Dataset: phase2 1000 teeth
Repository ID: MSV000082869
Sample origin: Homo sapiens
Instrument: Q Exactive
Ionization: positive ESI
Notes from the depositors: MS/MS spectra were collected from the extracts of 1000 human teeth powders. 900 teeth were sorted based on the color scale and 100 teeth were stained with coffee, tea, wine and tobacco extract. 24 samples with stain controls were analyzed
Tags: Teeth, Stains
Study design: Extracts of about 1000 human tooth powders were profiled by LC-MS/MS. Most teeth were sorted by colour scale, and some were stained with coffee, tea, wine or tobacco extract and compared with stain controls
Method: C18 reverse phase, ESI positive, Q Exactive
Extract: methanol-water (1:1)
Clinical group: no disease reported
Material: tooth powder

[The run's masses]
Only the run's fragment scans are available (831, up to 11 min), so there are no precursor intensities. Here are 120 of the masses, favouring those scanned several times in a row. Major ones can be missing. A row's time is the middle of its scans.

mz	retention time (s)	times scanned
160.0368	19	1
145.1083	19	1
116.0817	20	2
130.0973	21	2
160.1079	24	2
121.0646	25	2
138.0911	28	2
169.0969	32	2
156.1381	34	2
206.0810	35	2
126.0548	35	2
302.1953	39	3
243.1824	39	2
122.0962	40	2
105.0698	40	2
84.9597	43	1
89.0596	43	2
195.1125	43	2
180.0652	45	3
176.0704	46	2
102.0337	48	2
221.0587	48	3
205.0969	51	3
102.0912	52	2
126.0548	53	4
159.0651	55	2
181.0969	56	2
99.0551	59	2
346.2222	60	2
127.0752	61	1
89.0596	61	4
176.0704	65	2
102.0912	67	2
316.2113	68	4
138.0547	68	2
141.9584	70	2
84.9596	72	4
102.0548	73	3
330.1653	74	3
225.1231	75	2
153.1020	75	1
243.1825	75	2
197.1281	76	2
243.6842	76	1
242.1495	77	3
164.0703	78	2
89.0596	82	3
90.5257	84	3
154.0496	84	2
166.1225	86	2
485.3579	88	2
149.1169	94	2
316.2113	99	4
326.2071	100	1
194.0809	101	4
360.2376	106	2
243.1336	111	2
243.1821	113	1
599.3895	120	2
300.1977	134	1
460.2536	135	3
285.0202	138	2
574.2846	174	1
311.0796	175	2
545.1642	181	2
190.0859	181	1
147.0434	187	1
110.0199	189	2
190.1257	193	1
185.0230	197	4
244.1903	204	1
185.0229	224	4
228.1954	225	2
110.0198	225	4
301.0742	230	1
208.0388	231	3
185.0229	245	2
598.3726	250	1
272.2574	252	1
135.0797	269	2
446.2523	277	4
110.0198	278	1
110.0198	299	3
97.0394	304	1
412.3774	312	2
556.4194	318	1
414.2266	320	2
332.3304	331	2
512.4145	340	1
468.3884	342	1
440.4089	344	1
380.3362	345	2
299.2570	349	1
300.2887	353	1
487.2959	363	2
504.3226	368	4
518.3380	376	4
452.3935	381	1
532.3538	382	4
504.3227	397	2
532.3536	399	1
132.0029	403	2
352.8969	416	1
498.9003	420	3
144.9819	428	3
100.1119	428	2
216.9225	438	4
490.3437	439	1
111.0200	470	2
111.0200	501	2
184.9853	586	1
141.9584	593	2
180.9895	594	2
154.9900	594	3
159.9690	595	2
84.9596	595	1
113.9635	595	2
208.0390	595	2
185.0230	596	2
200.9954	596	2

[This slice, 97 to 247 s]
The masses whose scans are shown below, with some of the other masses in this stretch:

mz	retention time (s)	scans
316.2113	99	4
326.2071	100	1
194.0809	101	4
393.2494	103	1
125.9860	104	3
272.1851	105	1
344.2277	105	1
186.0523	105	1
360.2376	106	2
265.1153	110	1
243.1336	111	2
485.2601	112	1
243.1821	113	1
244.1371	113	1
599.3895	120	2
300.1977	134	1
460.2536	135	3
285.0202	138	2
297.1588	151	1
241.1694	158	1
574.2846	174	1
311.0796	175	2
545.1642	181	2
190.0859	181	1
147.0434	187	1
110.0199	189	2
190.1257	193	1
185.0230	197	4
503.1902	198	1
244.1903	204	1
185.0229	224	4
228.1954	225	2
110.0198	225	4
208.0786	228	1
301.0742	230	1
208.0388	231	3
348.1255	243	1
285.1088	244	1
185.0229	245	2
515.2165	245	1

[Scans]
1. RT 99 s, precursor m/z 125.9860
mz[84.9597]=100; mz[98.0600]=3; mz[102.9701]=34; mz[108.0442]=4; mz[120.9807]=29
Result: Reads as calcium adduct ion (CaC3H4NO2+). Estimated probability 0.65.

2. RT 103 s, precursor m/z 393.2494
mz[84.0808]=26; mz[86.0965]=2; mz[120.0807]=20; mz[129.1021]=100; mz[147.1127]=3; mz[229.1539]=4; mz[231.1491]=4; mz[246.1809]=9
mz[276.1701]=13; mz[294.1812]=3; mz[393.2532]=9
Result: Peaks explained: 276.1701 C15H22N3O2+, 246.1809 C11H24N3O3+, 129.1021 C6H13N2O+, 120.0807 C8H10N+, 84.0808 C5H10N+. Likely Phe-Lys-Val, CC(C)C(NC(=O)C(CCCCN)NC(=O)C(N)Cc1ccccc1)C(=O)O or a close isomer (C20H32N4O4, [M+H]+). Estimated probability 0.72.

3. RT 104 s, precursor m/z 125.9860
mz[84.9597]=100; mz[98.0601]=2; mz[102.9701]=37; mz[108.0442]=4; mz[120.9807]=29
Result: Reads as calcium adduct ion (CaC3H4NO2+). Estimated probability 0.65.

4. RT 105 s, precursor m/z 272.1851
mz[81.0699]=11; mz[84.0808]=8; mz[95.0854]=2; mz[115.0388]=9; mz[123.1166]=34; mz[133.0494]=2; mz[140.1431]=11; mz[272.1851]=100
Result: Precursor loses C5H8O4 to 140.1431. Peaks explained: 140.1431 C9H18N+, 123.1166 C9H15+, 81.0699 C6H9+. Tentatively COC(=O)CCC(=O)OC1CC(C)(C)NC(C)(C)C1 or a related isomer (C14H25NO4, [M+H]+). Estimated probability 0.51.
Possible structures for C14H25NO4 [M+H]+ (probability):
COC(=O)CCC(=O)OC1CC(C)(C)NC(C)(C)C1: 38%
CC1(C)CC(OC(=O)CCCC(=O)O)CC(C)(C)N1: 37%
not listed: 25%

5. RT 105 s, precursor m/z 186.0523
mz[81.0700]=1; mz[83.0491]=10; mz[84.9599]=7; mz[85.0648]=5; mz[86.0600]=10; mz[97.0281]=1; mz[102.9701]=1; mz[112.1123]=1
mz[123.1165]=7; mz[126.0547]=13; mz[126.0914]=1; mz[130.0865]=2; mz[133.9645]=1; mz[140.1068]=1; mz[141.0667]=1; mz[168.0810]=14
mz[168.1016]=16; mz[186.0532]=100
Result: Composition C9H9NNaO2+; not identified further. This ion alone may not settle the call.

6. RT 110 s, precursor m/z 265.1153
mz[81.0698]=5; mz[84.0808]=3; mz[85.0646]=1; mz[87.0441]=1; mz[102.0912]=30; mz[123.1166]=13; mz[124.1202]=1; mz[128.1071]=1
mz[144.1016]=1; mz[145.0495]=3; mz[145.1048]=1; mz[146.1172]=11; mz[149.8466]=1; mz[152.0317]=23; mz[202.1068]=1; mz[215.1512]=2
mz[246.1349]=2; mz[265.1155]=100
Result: Assigned product ions: 152.0317 C5H7NNaO3+, 102.0912 C5H12NO+. C11H18N2NaO4+; most likely C11H18N2O4 as [M+Na]+. No structure assigned. Estimated probability 0.77.
Possible structures for C11H18N2O4 [M+Na]+ (probability):
Pyroglutamylleucine, CC(C)CC(NC(=O)C1CCC(=O)N1)C(=O)O: 10%
CC(C)CC1NC(=O)C(CCC(=O)O)NC1=O: 7%
PyroglutamylIsoleucine, CCC(C)C(NC(=O)C1CCC(=O)N1)C(=O)O: 5%
not listed: 78%

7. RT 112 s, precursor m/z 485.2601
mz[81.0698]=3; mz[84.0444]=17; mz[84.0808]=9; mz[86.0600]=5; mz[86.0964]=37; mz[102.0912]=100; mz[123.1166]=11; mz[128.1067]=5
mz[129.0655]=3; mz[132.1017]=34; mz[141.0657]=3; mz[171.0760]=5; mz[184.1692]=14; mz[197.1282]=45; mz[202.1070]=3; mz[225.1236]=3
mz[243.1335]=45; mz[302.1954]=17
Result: Comes out with scan 6, and the two masses fit one molecule, C11H18N2O4, as [M+Na]+ there and [2M+H]+ here. That would make the ion C22H37N4O8+.

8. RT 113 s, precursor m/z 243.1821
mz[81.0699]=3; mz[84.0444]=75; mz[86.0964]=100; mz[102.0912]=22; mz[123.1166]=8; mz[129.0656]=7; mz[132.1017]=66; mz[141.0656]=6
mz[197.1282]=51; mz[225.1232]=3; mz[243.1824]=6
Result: By mass alone: 129.0656 C5H9N2O2+, 123.1166 C9H15+, 102.0912 C5H12NO+, 86.0964 C5H12N+, 84.0444 C4H6NO+. Possible markers: 86.0964 (leucine or isoleucine immonium), 84.0444 (glutamate or glutamine fragment). Tentative formulas, best first: C11H23N4O2+, score 0.18.

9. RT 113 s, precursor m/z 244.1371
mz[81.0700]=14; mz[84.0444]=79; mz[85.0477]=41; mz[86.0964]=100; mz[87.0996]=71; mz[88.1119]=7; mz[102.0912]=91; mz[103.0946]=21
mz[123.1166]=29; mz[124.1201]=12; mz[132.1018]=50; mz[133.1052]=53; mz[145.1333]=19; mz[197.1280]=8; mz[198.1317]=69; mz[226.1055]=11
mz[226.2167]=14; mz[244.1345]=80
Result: Precursor loses CH2O2 to 198.1317. Best ion formula, uncertain: C11H19N2O4+. What was isolated is the M+1 isotope of that ion. Estimated probability 0.56.

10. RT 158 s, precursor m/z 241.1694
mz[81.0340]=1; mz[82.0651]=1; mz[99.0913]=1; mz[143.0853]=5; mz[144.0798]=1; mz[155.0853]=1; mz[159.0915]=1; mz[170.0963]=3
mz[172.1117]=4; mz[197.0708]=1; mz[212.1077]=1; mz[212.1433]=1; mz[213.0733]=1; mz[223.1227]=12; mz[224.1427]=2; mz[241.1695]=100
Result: Precursor loses NH3 to 224.1427. Assigned ions: 224.1427 C16H18N+, 172.1117 C12H14N+, 170.0963 C12H12N+, 159.0915 C10H11N2+, 144.0798 C10H10N+, 143.0853 C11H11+. Best ion formula, uncertain: C16H21N2+. Estimated probability 0.57.

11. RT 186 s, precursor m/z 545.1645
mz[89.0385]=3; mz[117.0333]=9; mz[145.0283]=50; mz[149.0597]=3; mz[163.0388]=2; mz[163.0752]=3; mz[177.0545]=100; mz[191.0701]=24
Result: C27H29O12+; most likely C27H28O12 as [M+H]+. No structure assigned. Estimated probability 1.00.
Possible structures for C27H28O12 [M+H]+ (probability):
COc1ccc(C=CC(=O)OC2CC(O)(C(=O)O)CC(O)C2OC(=O)C=Cc2ccc(O)c(OC)c2)cc1O: 22%
4,5-Diferuloylquinic acid, COc1cc(C=CC(=O)OC2CC(O)(C(=O)O)CC(O)C2OC(=O)C=Cc2ccc(O)c(OC)c2)ccc1O: 6%
3,5-Diferuloylquinic acid, COc1cc(C=CC(=O)OC2CC(O)(C(=O)O)CC(OC(=O)C=Cc3ccc(O)c(OC)c3)C2O)ccc1O: 3%
not listed: 69%

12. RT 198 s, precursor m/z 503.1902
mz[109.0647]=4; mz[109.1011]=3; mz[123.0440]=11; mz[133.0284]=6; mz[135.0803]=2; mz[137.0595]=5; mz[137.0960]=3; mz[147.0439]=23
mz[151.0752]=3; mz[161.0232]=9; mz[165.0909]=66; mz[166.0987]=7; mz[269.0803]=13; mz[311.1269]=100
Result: Fragment formulas: 311.1269 C19H19O4+, 269.0803 C16H13O4+, 165.0909 C10H13O2+, 161.0232 C9H5O3+, 147.0439 C9H7O2+, 123.0440 C7H7O2+. Best ion formula, uncertain: C26H31O10+. Estimated probability 0.51.

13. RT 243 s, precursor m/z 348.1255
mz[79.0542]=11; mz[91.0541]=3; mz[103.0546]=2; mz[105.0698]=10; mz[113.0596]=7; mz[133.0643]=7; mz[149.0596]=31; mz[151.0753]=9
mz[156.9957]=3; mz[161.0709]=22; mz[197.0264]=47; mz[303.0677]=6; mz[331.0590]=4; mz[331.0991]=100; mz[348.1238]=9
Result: Precursor loses NH3 to 331.0991. Peaks explained: 331.0991 C18H19O4S+, 197.0264 C9H9O3S+, 151.0753 C9H11O2+, 149.0596 C9H9O2+, 105.0698 C8H9+, 79.0542 C6H7+. Likely 4,4'-Sulfonylbis[2-(prop-2-en-1-yl)phenol], C=CCc1cc(S(=O)(=O)c2ccc(O)c(CC=C)c2)ccc1O or a close isomer (C18H18O4S, [M+NH4]+). Estimated probability 0.75.
Possible structures for C18H18O4S [M+NH4]+ (probability):
4,4'-Sulfonylbis[2-(prop-2-en-1-yl)phenol], C=CCc1cc(S(=O)(=O)c2ccc(O)c(CC=C)c2)ccc1O: 9%
1-prop-2-enoxy-4-(4-prop-2-enoxyphenyl)sulfonylbenzene, C=CCOc1ccc(S(=O)(=O)c2ccc(OCC=C)cc2)cc1: 8%
not listed: 83%

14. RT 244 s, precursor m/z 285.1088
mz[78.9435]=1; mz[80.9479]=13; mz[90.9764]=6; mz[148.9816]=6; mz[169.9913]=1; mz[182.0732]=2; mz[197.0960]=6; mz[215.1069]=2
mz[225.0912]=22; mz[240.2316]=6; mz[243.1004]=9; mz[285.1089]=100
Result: C15H18NaO4+; most likely C15H18O4 as [M+Na]+. No structure assigned. This ion alone may not settle the call. Estimated probability 0.79.

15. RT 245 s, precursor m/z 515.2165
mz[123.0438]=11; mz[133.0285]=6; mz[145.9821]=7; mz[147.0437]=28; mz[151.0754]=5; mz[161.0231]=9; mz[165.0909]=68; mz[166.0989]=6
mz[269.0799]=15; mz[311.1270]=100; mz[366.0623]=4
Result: Peaks explained: 311.1270 C19H19O4+, 269.0799 C16H13O4+, 165.0909 C10H13O2+, 147.0437 C9H7O2+. Best ion formula, uncertain: C30H31N2O6+. Estimated probability 0.51.

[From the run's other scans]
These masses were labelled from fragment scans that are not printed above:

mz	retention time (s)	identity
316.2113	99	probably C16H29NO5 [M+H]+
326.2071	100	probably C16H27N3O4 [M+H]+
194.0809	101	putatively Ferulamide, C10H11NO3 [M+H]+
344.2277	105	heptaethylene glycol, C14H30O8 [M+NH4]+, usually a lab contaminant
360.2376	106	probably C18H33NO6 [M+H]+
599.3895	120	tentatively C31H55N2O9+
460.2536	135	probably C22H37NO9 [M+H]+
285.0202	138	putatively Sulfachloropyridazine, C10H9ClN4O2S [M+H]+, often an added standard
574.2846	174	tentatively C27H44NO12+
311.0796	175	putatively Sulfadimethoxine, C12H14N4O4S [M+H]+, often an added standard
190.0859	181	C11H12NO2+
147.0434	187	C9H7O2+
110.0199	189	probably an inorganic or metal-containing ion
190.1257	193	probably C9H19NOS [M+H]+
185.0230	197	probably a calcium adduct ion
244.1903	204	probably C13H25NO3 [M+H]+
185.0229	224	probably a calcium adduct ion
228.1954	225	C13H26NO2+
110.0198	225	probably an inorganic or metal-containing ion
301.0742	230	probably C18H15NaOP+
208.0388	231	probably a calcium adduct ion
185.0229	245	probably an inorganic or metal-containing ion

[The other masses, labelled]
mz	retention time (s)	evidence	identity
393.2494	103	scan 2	likely Phe-Lys-Val or an isomer, C20H32N4O4 [M+H]+
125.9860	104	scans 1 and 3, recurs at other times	probably a calcium adduct ion (perhaps background, or a peak's tail)
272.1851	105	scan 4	tentatively COC(=O)CCC(=O)OC1CC(C)(C)NC(C)(C)C1 or an isomer, C14H25NO4 [M+H]+, usually a lab contaminant
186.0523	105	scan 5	probably C9H9NNaO2+
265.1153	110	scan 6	probably C11H18N2O4 [M+Na]+
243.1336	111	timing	probably [M+H]+ of the molecule that gives 265.1153 (C11H18N2O4)
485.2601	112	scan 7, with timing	probably [2M+H]+ of the molecule that gives 265.1153 (C11H18N2O4)
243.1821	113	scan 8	unassigned
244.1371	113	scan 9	perhaps an isotope peak of C11H19N2O4+
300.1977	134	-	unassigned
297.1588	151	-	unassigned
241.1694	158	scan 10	tentatively C16H21N2+
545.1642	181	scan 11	probably C27H28O12 [M+H]+
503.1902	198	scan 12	tentatively C26H31O10+
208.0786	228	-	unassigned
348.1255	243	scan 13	likely 4,4'-Sulfonylbis[2-(prop-2-en-1-yl)phenol] or an isomer, C18H18O4S [M+NH4]+, usually a lab contaminant
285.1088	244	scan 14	probably C15H18O4 [M+Na]+
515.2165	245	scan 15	tentatively C30H31N2O6+

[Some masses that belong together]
- At 110 s, 3 masses probably come from one molecule, C11H18N2O4: 265.1153 [M+Na]+, 243.1336 [M+H]+ and 485.2601 [2M+H]+.